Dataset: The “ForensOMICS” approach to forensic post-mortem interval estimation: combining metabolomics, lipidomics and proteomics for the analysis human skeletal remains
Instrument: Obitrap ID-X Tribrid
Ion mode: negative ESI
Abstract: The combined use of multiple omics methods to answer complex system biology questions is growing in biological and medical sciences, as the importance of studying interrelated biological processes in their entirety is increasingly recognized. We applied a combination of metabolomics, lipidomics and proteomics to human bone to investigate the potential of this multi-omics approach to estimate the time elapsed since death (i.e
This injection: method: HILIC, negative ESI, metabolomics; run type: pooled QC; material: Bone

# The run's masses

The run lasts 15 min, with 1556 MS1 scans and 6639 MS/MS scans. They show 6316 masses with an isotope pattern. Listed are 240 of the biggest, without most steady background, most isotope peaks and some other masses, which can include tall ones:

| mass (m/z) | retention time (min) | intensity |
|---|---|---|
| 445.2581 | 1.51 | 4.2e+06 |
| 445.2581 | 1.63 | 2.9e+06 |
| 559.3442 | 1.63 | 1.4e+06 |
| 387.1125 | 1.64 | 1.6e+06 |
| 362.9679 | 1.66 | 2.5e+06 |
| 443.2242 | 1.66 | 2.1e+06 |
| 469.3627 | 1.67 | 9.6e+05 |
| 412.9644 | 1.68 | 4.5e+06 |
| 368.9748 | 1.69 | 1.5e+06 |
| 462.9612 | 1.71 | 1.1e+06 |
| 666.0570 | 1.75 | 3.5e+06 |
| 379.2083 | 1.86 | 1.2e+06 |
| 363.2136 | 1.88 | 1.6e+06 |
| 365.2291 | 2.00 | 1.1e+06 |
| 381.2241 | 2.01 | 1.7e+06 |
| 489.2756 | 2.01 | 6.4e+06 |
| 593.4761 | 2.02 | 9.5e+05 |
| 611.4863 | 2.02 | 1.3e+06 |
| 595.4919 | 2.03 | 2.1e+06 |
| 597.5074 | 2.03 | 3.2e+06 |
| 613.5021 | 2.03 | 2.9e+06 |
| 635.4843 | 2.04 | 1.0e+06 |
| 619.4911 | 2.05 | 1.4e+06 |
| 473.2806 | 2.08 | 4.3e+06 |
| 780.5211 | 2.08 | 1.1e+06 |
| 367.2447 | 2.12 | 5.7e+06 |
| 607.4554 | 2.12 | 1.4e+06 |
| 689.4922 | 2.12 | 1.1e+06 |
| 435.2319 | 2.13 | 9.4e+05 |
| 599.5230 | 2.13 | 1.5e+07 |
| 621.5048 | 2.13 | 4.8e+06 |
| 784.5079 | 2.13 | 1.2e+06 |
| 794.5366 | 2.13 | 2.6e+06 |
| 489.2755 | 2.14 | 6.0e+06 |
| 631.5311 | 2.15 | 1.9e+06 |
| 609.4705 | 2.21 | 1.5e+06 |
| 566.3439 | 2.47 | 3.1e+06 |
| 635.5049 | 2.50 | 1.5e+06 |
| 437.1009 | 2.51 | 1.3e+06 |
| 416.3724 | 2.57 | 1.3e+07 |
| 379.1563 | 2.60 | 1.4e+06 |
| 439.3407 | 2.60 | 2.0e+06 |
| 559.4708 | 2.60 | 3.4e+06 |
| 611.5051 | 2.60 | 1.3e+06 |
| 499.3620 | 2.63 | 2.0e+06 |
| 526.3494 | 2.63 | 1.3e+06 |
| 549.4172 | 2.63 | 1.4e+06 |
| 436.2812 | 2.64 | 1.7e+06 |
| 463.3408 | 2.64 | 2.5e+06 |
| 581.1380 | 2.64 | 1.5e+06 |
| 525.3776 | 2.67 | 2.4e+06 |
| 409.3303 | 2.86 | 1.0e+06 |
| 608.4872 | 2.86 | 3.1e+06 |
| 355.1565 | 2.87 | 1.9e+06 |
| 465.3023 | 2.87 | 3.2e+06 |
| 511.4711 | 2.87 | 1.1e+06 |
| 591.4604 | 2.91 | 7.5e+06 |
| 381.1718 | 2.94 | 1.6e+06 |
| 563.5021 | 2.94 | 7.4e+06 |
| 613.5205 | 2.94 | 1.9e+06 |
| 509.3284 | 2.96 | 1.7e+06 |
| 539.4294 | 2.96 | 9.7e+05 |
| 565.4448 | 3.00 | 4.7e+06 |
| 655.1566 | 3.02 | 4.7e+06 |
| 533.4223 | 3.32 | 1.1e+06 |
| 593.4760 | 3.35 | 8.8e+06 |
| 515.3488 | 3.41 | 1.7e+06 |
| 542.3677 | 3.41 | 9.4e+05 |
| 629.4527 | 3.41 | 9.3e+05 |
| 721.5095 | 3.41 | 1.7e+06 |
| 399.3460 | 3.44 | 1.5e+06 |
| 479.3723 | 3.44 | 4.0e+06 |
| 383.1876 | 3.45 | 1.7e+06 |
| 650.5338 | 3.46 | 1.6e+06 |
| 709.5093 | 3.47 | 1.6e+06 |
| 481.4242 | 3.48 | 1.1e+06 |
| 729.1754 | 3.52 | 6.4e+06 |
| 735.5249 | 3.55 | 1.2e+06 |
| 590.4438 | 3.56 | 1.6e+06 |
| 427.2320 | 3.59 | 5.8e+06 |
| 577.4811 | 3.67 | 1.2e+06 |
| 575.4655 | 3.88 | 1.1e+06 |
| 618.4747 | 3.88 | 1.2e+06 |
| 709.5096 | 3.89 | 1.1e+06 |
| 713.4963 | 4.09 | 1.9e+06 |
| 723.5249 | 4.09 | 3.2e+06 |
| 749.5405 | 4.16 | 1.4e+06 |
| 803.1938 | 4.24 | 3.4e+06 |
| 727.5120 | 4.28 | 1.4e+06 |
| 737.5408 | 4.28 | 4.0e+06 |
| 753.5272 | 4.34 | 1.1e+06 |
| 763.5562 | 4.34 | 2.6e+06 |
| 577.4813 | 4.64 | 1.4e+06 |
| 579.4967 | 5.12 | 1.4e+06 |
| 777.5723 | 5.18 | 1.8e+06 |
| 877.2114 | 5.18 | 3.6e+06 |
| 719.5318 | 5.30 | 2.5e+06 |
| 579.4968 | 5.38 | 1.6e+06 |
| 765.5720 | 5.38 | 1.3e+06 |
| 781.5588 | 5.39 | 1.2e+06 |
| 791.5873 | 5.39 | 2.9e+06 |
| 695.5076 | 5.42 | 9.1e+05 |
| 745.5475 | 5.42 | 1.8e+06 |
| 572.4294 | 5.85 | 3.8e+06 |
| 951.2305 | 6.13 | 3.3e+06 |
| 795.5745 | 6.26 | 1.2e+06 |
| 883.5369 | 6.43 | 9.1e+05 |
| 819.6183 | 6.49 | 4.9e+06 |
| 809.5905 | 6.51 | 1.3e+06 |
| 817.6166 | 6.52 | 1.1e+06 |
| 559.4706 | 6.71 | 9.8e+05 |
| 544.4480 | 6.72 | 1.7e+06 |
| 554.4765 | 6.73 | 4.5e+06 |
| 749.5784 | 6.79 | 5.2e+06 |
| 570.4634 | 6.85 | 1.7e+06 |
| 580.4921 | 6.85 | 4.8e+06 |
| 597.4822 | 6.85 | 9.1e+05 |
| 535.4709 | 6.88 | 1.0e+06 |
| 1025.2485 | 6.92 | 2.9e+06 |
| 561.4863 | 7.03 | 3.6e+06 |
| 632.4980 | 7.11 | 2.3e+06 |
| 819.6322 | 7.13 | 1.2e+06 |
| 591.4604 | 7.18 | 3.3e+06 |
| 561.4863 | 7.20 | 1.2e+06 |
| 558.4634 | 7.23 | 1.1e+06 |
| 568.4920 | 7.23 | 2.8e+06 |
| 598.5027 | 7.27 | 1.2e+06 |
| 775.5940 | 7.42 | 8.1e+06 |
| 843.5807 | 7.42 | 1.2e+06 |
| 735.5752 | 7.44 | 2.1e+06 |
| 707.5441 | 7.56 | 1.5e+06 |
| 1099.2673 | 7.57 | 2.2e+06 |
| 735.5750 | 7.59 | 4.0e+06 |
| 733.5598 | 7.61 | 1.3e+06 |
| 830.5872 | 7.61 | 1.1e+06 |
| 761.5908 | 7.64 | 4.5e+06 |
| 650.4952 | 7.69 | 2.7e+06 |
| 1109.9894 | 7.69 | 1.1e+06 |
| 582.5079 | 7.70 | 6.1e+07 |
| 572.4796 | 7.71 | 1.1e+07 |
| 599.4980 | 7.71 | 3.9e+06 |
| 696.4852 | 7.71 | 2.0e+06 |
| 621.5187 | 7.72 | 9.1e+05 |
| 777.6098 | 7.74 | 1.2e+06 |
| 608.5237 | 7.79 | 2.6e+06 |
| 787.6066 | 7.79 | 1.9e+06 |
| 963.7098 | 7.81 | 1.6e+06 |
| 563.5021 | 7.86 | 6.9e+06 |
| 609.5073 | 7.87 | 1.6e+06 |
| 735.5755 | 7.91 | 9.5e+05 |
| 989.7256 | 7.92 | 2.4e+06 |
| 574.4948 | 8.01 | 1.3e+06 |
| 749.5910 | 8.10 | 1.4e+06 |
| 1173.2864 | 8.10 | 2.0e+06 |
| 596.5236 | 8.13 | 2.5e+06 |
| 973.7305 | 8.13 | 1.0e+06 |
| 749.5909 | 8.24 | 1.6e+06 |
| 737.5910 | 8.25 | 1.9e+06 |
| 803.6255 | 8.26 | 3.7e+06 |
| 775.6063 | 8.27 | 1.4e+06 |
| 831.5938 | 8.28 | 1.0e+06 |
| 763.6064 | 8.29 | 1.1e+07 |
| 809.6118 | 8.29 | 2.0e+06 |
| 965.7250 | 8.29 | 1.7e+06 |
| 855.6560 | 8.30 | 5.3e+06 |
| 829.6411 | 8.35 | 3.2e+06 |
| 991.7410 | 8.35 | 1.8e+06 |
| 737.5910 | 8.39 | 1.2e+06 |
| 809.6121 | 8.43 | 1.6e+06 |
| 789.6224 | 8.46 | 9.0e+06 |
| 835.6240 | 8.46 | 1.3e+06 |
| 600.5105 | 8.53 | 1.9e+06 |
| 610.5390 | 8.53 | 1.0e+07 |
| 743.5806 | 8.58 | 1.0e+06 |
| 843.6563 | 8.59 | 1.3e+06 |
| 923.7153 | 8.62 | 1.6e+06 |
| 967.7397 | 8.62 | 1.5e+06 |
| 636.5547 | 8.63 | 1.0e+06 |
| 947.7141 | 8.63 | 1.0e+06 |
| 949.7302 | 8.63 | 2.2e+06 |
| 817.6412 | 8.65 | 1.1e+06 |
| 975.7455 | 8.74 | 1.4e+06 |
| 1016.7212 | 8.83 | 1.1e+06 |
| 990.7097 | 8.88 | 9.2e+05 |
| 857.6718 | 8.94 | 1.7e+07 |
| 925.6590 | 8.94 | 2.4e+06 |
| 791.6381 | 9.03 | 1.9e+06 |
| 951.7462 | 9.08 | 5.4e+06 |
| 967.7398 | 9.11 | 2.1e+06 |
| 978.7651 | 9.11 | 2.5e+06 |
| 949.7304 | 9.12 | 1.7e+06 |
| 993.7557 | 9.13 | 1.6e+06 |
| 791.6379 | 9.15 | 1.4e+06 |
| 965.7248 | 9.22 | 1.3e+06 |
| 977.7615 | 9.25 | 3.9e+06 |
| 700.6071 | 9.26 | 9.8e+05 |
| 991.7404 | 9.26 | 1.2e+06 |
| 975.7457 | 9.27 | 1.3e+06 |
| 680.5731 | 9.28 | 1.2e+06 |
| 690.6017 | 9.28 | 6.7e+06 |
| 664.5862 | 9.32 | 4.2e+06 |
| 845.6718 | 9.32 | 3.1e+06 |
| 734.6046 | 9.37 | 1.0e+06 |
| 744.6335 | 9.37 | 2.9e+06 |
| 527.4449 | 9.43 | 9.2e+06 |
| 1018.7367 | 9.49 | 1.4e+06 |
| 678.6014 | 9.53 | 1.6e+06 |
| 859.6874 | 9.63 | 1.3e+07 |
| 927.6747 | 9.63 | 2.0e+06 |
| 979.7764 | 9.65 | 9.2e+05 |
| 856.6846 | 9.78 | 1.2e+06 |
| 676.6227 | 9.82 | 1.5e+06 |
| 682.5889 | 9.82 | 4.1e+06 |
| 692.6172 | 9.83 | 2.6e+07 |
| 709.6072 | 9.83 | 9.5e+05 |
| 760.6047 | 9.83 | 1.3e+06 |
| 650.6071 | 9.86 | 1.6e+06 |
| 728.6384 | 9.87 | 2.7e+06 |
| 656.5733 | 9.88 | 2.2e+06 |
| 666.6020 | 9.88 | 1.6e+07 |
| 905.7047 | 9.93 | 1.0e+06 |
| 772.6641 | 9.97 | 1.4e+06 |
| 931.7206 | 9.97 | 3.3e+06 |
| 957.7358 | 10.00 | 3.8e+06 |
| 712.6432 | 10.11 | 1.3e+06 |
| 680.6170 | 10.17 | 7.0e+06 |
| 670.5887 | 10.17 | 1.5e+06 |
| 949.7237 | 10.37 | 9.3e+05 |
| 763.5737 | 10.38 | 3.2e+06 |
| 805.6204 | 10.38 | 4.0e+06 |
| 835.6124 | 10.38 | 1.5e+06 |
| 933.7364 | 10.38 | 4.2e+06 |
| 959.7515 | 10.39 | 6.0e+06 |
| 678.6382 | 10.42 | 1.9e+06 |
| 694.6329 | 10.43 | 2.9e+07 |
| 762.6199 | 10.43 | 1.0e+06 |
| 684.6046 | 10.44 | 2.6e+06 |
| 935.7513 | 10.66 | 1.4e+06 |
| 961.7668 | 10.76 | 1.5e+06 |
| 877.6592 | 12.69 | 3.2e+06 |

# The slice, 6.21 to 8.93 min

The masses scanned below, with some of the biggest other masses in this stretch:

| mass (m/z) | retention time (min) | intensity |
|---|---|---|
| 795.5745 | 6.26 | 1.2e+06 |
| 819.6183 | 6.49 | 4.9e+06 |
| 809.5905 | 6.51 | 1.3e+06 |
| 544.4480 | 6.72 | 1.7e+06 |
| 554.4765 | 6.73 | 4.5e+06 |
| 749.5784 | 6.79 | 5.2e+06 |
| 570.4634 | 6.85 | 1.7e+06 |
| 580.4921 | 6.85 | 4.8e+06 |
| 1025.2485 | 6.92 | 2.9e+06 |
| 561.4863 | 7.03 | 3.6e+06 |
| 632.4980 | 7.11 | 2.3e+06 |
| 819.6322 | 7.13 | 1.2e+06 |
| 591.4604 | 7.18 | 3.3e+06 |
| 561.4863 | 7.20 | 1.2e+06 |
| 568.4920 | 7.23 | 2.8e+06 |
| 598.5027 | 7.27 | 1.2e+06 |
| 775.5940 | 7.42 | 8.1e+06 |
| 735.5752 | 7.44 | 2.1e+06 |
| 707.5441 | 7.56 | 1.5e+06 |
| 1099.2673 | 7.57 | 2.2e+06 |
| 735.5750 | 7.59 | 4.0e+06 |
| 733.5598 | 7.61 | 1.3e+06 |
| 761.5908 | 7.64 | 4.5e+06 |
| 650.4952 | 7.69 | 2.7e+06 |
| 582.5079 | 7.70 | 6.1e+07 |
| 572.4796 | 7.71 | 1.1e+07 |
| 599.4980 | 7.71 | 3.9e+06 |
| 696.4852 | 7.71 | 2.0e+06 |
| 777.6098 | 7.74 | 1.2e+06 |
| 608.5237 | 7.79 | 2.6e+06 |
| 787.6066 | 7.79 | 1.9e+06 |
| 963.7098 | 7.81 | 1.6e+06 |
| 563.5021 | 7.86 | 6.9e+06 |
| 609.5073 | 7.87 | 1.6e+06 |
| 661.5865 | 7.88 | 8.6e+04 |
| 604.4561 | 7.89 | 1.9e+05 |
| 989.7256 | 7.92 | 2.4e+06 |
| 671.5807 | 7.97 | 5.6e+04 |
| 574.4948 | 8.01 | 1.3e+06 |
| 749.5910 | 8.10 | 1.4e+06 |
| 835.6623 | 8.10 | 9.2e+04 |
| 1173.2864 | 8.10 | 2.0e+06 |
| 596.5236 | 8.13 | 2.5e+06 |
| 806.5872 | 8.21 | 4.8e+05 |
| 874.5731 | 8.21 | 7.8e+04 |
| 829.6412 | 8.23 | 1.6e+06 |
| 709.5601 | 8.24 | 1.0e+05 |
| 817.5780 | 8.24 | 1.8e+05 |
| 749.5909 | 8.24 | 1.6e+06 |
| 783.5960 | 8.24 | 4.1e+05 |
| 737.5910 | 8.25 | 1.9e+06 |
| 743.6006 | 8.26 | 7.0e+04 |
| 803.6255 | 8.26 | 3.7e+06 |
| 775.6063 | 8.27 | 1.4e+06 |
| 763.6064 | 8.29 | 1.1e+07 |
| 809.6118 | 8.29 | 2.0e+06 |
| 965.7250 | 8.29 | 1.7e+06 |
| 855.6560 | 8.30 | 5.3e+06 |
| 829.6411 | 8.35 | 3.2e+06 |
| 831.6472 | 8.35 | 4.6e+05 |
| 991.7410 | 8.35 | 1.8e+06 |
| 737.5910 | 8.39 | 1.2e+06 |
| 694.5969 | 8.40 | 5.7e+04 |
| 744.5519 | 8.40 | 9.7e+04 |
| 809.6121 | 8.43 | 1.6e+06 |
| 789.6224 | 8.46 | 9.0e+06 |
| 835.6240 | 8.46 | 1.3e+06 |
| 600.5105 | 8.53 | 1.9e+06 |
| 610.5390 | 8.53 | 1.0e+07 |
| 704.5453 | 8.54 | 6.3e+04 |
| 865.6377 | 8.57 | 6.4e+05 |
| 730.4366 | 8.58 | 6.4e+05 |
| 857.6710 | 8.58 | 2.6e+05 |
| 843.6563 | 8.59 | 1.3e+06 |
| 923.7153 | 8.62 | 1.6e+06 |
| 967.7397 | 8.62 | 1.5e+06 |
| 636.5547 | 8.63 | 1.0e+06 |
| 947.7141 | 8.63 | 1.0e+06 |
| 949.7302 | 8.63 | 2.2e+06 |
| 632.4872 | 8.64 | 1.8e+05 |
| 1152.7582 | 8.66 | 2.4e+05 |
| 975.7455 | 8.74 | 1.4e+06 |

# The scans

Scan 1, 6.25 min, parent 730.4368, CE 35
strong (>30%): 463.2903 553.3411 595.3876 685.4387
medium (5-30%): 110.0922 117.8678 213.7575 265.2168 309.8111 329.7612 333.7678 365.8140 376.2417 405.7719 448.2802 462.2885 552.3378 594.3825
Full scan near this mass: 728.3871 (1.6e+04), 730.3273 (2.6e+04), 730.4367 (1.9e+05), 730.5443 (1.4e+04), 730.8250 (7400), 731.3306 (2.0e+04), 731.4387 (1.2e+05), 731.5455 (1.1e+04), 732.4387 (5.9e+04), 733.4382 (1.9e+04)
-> Formula candidates: C37H64NO13- 0.45.

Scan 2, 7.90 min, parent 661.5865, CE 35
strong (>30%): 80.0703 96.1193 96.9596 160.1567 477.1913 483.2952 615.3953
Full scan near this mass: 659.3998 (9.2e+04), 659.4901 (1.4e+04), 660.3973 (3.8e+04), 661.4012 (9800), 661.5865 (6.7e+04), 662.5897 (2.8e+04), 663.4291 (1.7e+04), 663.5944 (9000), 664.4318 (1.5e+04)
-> Reads as inorganic or metal-containing ion. This scan alone may not settle the call.

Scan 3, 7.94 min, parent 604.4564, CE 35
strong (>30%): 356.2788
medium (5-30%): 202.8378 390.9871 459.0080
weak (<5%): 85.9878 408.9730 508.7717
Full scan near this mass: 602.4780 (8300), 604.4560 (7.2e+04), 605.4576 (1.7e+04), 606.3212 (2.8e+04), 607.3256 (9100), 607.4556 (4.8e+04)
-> Formula candidates: C36H62NO6- 0.43.

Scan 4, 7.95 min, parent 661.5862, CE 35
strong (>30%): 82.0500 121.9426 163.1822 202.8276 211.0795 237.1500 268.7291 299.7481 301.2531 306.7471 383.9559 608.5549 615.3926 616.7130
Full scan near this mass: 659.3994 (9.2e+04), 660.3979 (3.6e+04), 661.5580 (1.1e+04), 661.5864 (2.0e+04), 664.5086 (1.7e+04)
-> Reads as inorganic or metal-containing ion. This scan alone may not settle the call.

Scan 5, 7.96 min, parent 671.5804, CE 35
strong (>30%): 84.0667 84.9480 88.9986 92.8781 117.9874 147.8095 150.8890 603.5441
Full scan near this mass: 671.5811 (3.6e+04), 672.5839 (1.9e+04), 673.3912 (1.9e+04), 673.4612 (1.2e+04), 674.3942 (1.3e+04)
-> Reads as inorganic or metal-containing ion.

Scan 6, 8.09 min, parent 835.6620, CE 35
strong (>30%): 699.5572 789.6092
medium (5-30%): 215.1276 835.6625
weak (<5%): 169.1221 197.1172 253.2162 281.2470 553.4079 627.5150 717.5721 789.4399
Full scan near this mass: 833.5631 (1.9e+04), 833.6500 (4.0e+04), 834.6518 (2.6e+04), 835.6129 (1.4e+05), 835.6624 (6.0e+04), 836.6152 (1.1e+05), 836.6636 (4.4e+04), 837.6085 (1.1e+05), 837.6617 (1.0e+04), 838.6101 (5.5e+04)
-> Ion formula probably C50H91O9-. This scan alone may not settle the call. Some main peaks are unassigned, so the spectrum may be mixed. The spectrum may be mixed.

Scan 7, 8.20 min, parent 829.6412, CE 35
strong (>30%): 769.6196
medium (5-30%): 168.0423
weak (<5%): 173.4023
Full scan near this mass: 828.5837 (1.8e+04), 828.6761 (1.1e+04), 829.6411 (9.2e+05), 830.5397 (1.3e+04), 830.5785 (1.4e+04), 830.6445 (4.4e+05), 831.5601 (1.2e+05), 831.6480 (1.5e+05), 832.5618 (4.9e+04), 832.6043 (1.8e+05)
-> Lipid SM 40:2;O2 (C45H89N2O6P, [M+HCOO]-); chains and positions are not fixed.
Assigned peaks:
- m/z 168.0423 C4H11NO4P-
- m/z 769.6196 C44H86N2O6P- loss of C2H4O2

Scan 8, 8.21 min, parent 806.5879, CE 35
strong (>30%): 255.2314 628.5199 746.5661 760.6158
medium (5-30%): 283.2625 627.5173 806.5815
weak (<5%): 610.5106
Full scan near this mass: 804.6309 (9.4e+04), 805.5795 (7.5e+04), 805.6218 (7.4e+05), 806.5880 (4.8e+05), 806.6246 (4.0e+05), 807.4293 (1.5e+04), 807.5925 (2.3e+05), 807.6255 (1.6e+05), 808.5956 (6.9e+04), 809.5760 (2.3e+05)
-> The fragments point to phosphatidylcholine: PC 16:0_18:0, C42H84NO8P, [M+HCOO]-. Branching and the place of the chain on the backbone are not determined.
Assigned peaks:
- m/z 255.2314 C16H31O2-
- m/z 283.2625 C18H35O2-
- m/z 627.5173 C37H71O7-
- m/z 746.5661 C41H81NO8P- loss of C2H4O2
- m/z 806.5815 C43H85NO10P- precursor

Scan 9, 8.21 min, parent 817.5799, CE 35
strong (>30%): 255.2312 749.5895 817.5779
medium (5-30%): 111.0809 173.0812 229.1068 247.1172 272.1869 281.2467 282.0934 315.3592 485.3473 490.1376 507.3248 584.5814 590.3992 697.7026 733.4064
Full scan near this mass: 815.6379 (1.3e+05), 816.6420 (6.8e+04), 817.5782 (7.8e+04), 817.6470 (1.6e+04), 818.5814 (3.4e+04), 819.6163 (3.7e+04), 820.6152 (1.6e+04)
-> Ion C46H82NaO10-, likely [M-H+HCOONa]- of C45H82O8; structure open. Another ion of the same compound would help confirm this.
Assigned peaks:
- m/z 111.0809 C7H11O-
- m/z 173.0812 C8H13O4-
- m/z 255.2312 C16H31O2-
- m/z 507.3248 C27H48NaO7-
- m/z 817.5779 C46H82NaO10- precursor

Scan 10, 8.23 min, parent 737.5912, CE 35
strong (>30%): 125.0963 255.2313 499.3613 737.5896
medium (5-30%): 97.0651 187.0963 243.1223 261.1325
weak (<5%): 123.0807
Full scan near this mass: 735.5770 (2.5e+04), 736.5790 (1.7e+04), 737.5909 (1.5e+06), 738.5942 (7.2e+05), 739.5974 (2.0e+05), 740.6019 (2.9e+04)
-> Ion formula probably C44H81O8-.
Assigned peaks:
- m/z 97.0651 C6H9O-
- m/z 125.0963 C8H13O-
- m/z 187.0963 C9H15O4-
- m/z 243.1223 C12H19O5-
- m/z 255.2313 C16H31O2-
- m/z 261.1325 C12H21O6-
- m/z 499.3613 C28H51O7-
- m/z 737.5896 C44H81O8- precursor

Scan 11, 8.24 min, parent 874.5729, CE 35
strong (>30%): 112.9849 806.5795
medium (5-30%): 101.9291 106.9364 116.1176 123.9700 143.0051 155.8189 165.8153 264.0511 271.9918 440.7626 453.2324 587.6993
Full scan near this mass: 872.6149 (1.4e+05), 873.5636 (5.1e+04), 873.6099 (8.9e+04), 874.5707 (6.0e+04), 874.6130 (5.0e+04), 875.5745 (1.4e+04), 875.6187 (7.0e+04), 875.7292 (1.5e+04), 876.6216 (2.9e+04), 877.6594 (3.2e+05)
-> Elutes with scan 8, and together they fit one molecule, C42H84NO8P, as [M+HCOO]- there and [M+HCOO+HCOONa]- here. So this ion is probably C44H86NNaO12P-.

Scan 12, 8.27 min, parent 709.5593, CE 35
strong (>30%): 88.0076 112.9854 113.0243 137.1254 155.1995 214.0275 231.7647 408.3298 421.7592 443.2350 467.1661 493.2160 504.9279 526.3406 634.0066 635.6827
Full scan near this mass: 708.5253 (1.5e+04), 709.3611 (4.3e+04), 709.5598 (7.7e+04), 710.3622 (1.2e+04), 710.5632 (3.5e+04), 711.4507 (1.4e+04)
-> Ion formula probably C42H77O8-. Another ion of the same compound would help confirm this. Some main peaks are unassigned, so the spectrum may be mixed.

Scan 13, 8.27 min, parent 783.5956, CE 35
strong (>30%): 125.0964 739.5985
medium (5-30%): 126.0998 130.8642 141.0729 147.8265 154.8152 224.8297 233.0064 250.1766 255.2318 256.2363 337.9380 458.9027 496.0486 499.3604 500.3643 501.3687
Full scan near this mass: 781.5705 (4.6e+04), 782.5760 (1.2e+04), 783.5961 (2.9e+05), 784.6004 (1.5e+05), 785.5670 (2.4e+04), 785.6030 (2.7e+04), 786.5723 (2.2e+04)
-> Ion formula C45H83O10-; adduct and structure open. Another ion of the same compound would help confirm this.

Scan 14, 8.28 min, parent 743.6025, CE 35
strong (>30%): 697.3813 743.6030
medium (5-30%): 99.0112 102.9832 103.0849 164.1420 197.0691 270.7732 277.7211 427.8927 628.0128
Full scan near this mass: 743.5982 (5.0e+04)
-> Ion formula probably C42H84N2O6P-. Another ion of the same compound would help confirm this. Some main peaks are unassigned, so the spectrum may be mixed.

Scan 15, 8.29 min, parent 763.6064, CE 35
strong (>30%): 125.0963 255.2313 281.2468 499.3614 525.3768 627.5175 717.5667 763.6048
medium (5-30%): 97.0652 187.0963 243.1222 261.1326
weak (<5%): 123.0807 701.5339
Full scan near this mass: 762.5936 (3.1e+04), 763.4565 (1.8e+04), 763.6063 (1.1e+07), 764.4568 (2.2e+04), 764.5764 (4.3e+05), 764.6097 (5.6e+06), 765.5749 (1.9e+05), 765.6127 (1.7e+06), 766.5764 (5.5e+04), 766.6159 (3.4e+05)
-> Ion formula probably C46H83O8-.
Assigned peaks:
- m/z 97.0652 C6H9O-
- m/z 123.0807 C8H11O-
- m/z 125.0963 C8H13O-
- m/z 187.0963 C9H15O4-
- m/z 243.1222 C12H19O5-
- m/z 255.2313 C16H31O2-
- m/z 261.1326 C12H21O6-
- m/z 281.2468 C18H33O2-
- m/z 499.3614 C28H51O7-
- m/z 525.3768 C30H53O7-
- m/z 627.5175 C37H71O7-
- m/z 701.5339 C43H73O7-
- m/z 717.5667 C44H77O7- loss of C2H6O
- m/z 763.6048 C46H83O8- precursor

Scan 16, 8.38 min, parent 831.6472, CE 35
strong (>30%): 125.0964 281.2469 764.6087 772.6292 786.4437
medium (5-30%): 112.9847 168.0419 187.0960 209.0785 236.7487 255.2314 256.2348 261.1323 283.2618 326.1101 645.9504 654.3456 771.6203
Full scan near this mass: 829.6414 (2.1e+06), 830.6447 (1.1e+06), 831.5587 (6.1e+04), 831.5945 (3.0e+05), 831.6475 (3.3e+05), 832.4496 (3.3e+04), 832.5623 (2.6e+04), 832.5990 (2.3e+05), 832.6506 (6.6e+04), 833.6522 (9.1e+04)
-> Ion formula probably C46H90N2O8P-. The selected precursor is its M+2 isotope peak. The spectrum may be mixed.

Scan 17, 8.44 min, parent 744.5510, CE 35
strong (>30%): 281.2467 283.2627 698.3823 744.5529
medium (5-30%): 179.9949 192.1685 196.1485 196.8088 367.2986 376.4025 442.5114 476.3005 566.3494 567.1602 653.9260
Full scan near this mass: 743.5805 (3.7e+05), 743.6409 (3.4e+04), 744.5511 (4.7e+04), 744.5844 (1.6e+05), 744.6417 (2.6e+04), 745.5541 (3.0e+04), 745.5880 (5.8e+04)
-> Ion C41H79NO8P-, likely [M-H]- of C41H80NO8P; structure open. The spectrum may be mixed.

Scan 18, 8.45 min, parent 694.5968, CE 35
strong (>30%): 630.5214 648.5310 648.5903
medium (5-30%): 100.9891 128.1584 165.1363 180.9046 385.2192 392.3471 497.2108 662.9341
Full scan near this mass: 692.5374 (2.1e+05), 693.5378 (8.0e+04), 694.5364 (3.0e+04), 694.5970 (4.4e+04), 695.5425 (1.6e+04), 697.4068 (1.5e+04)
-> Ion formula probably C42H80NO6-.
Assigned peaks:
- m/z 100.9891 C3HO4-
- m/z 648.5903 C41H78NO4- loss of CH2O2

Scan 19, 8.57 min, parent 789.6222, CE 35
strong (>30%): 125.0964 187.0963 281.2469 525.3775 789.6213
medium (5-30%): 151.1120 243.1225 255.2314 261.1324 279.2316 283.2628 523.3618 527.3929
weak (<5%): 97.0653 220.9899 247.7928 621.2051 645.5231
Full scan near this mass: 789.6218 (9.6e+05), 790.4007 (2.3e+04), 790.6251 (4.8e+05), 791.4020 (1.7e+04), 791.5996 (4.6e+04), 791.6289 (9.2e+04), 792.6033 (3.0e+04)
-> Ion formula probably C48H85O8-.
Assigned peaks:
- m/z 97.0653 C6H9O-
- m/z 125.0964 C8H13O-
- m/z 151.1120 C10H15O-
- m/z 187.0963 C9H15O4-
- m/z 243.1225 C12H19O5-
- m/z 255.2314 C16H31O2-
- m/z 261.1324 C12H21O6-
- m/z 279.2316 C18H31O2-
- m/z 281.2469 C18H33O2-
- m/z 283.2628 C18H35O2-
- m/z 523.3618 C30H51O7-
- m/z 525.3775 C30H53O7-
- m/z 527.3929 C30H55O7-
- m/z 789.6213 C48H85O8- precursor

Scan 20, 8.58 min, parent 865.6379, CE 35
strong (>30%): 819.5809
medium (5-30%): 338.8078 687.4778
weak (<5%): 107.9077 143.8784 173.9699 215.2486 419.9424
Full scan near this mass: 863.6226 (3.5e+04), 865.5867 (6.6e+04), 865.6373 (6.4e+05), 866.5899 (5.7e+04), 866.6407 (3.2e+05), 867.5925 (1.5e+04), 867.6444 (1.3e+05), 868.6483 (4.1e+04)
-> Ion formula C47H91N2NaO8P-; adduct and structure open. Another ion of the same compound would help confirm this.
Assigned peaks:
- m/z 819.5809 C46H85NaO8P- loss of CH6N2

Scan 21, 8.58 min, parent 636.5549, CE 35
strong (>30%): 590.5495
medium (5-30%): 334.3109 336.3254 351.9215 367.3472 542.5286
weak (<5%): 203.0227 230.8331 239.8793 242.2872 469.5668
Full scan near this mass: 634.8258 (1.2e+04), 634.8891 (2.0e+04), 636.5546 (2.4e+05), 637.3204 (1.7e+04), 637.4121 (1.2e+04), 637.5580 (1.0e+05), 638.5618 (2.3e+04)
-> Ion formula C39H74NO5-; adduct and structure open. Class: Fatty Acyls.
Assigned peaks:
- m/z 334.3109 C22H40NO-
- m/z 336.3254 C22H42NO-
- m/z 542.5286 C37H68NO- loss of C2H6O4
- m/z 590.5495 C38H72NO3- loss of CH2O2

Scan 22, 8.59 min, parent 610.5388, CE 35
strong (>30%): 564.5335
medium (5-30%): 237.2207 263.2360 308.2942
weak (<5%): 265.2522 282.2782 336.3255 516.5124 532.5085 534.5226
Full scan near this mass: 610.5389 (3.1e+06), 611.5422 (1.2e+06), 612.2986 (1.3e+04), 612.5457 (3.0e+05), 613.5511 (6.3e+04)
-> Ion formula C37H72NO5-; adduct and structure open.
Assigned peaks:
- m/z 237.2207 C16H29O-
- m/z 263.2360 C18H31O-
- m/z 265.2522 C18H33O-
- m/z 282.2782 C18H36NO-
- m/z 308.2942 C20H38NO-
- m/z 516.5124 C35H66NO- loss of C2H6O4
- m/z 564.5335 C36H70NO3- loss of CH2O2

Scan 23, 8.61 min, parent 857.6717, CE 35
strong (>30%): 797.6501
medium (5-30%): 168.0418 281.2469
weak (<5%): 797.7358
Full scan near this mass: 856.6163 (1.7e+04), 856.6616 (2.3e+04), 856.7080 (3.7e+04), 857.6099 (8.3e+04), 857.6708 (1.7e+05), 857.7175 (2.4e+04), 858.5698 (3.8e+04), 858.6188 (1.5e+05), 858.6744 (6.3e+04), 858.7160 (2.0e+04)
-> Level 3: SM 42:2;O2 | C47H93N2O6P | [M+HCOO]-. Only the total of carbons and double bonds is known.
Assigned peaks:
- m/z 168.0418 C4H11NO4P-
- m/z 281.2469 C18H33O2-
- m/z 797.6501 C46H90N2O6P- loss of C2H4O2

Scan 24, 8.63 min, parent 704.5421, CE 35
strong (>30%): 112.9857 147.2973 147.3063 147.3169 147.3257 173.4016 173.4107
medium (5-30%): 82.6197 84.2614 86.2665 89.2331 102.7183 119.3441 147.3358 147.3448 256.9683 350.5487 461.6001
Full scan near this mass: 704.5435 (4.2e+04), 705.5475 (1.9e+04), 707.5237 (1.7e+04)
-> Ion formula probably C40H75NNaO7-. Another ion of the same compound would help confirm this. Some main peaks are unassigned, so the spectrum may be mixed.

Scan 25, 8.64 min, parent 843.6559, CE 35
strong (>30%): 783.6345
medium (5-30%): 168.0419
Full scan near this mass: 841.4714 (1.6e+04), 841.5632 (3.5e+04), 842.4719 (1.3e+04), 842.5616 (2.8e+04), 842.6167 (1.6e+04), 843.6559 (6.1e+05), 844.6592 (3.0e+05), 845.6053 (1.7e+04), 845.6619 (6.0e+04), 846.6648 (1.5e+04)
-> Lipid SM 41:2;O2 (C46H91N2O6P, [M+HCOO]-); chains and positions are not fixed.
Assigned peaks:
- m/z 168.0419 C4H11NO4P-
- m/z 783.6345 C45H88N2O6P- loss of C2H4O2

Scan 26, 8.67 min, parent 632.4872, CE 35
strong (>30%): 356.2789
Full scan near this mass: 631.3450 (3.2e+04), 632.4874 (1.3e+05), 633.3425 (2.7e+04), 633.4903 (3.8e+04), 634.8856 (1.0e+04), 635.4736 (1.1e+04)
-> Formula candidates: C38H66NO6- 0.49.

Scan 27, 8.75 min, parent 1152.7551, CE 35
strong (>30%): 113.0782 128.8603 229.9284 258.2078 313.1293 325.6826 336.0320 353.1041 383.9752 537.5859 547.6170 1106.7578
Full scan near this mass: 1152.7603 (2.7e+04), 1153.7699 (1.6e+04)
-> Ion formula C59H110NO20-; adduct and structure open. This scan alone may not settle the call.
Assigned peaks:
- m/z 258.2078 C14H28NO3-
- m/z 313.1293 C15H21O7-
- m/z 1106.7578 C58H108NO18- loss of CH2O2

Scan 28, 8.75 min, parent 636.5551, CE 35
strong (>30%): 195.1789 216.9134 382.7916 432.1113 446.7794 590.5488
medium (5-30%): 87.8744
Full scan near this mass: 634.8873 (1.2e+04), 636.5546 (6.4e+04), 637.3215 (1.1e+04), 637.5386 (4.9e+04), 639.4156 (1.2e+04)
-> Ion formula probably C39H74NO5-. Some main peaks are unassigned, so the spectrum may be mixed.

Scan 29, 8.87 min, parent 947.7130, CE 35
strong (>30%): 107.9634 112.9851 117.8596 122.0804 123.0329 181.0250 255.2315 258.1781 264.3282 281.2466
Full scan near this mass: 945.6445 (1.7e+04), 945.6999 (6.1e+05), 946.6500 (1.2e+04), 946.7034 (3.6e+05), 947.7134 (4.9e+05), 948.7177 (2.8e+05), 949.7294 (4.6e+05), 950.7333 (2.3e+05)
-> Ion formula probably C56H100O9P-.

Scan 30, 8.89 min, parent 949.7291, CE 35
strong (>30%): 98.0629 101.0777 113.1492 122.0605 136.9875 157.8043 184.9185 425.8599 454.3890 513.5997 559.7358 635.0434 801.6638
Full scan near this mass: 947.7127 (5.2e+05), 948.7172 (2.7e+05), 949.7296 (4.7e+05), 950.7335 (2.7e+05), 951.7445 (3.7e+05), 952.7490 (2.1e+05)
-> Ion formula probably C63H97O6-. This scan alone may not settle the call. Some main peaks are unassigned, so the spectrum may be mixed.

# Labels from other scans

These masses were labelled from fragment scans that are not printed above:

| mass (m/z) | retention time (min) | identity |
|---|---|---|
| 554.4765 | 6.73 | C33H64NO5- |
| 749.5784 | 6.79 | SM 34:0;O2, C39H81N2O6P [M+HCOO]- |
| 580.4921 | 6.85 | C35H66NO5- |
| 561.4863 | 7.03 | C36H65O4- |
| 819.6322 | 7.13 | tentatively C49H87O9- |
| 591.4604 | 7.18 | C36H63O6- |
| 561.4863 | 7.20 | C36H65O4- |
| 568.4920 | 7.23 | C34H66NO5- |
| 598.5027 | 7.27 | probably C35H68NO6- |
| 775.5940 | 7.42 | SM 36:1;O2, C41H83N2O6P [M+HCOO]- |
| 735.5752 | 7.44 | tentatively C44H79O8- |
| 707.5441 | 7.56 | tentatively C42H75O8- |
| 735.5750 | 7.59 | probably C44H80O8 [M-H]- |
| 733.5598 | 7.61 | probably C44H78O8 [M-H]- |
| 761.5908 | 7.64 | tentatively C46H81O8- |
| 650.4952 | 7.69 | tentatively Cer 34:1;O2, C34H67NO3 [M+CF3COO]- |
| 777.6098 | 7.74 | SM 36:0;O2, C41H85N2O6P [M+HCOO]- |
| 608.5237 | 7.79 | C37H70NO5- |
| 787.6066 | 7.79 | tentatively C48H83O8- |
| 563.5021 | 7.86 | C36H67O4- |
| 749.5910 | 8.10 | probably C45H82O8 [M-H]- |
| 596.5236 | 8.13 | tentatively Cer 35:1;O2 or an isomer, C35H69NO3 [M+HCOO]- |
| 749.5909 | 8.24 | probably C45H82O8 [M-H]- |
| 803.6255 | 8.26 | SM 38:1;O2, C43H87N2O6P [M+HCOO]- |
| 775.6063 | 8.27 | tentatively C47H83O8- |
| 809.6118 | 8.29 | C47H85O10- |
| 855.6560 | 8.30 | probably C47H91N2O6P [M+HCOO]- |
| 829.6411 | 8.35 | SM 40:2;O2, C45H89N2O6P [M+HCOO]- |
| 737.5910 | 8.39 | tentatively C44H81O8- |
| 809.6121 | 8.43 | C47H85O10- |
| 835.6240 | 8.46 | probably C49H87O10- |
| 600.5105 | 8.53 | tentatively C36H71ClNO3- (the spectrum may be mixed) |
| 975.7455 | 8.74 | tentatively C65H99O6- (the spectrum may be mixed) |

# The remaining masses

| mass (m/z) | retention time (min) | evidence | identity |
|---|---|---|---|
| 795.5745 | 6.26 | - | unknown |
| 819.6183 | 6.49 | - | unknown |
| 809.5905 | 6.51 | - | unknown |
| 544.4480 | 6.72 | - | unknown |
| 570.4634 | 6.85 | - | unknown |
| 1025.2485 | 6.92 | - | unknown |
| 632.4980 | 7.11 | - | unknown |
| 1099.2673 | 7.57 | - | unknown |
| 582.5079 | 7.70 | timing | probably [M+HCOO]- of the molecule that gives 650.4952 (tentatively Cer 34:1;O2) |
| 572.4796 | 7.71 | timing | probably [M+Cl]- of the molecule that gives 650.4952 (tentatively Cer 34:1;O2) |
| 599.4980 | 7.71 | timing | probably [M+NO3]- of the molecule that gives 650.4952 (tentatively Cer 34:1;O2) |
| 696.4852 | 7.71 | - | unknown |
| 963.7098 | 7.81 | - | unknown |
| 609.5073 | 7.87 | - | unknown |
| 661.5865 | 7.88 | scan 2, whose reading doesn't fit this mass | unknown |
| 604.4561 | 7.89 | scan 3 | unknown |
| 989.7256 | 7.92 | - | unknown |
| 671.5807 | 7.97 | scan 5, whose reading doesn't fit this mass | unknown |
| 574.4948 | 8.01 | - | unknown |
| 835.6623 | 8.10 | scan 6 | tentatively C50H91O9- (the spectrum may be mixed) |
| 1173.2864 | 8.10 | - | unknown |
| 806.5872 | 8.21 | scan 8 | PC 16:0_18:0, C42H84NO8P [M+HCOO]- |
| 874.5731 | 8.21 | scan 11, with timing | probably [M+HCOO+HCOONa]- of the molecule that gives 806.5872 (PC 16:0_18:0) |
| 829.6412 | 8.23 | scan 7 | SM 40:2;O2, C45H89N2O6P [M+HCOO]- |
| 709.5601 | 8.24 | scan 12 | tentatively C42H77O8- (the spectrum may be mixed) |
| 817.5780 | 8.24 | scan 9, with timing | probably [M-H+HCOONa]- of the molecule that gives 749.5909 (C45H82O8) |
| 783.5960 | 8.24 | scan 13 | probably C45H83O10- |
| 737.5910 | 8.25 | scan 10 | tentatively C44H81O8- |
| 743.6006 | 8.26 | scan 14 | tentatively C42H84N2O6P- (the spectrum may be mixed) |
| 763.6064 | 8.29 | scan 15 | tentatively C46H83O8- |
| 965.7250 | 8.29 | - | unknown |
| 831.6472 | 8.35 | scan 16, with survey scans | probably an isotope peak of 829.6411 |
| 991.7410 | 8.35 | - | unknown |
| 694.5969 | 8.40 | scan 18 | tentatively C42H80NO6- |
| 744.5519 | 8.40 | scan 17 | probably C41H80NO8P [M-H]- (the spectrum may be mixed) |
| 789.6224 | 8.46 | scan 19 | tentatively C48H85O8- |
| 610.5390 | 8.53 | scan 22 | C37H72NO5- |
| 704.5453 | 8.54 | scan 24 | tentatively C40H75NNaO7- (the spectrum may be mixed) |
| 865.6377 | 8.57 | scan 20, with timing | probably [M-H+HCOONa]- of the molecule that gives 843.6563 (SM 41:2;O2) |
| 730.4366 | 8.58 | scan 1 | unknown |
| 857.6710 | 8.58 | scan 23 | SM 42:2;O2, C47H93N2O6P [M+HCOO]- |
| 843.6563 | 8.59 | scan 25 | SM 41:2;O2, C46H91N2O6P [M+HCOO]- |
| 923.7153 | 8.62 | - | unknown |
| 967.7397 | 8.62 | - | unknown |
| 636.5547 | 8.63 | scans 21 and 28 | C39H74NO5- |
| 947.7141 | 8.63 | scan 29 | tentatively C56H100O9P- |
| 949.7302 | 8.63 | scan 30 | tentatively C63H97O6- (the spectrum may be mixed) |
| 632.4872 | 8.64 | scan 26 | unknown |
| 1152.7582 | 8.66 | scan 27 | probably C59H110NO20- |

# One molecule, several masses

- At 7.69 min, 4 masses probably come from one molecule, tentatively Cer 34:1;O2 (C34H67NO3): 650.4952 [M+CF3COO]-, 582.5079 [M+HCOO]-, 572.4796 [M+Cl]- and 599.4980 [M+NO3]-.
- At 8.21 min, 2 masses probably come from one molecule, PC 16:0_18:0 (C42H84NO8P): 806.5872 [M+HCOO]- and 874.5731 [M+HCOO+HCOONa]-.
- At 8.24 min, 2 masses probably come from one molecule, C45H82O8: 749.5909 [M-H]- and 817.5780 [M-H+HCOONa]-.
- At 8.59 min, 2 masses probably come from one molecule, SM 41:2;O2 (C46H91N2O6P): 843.6563 [M+HCOO]- and 865.6377 [M-H+HCOONa]-.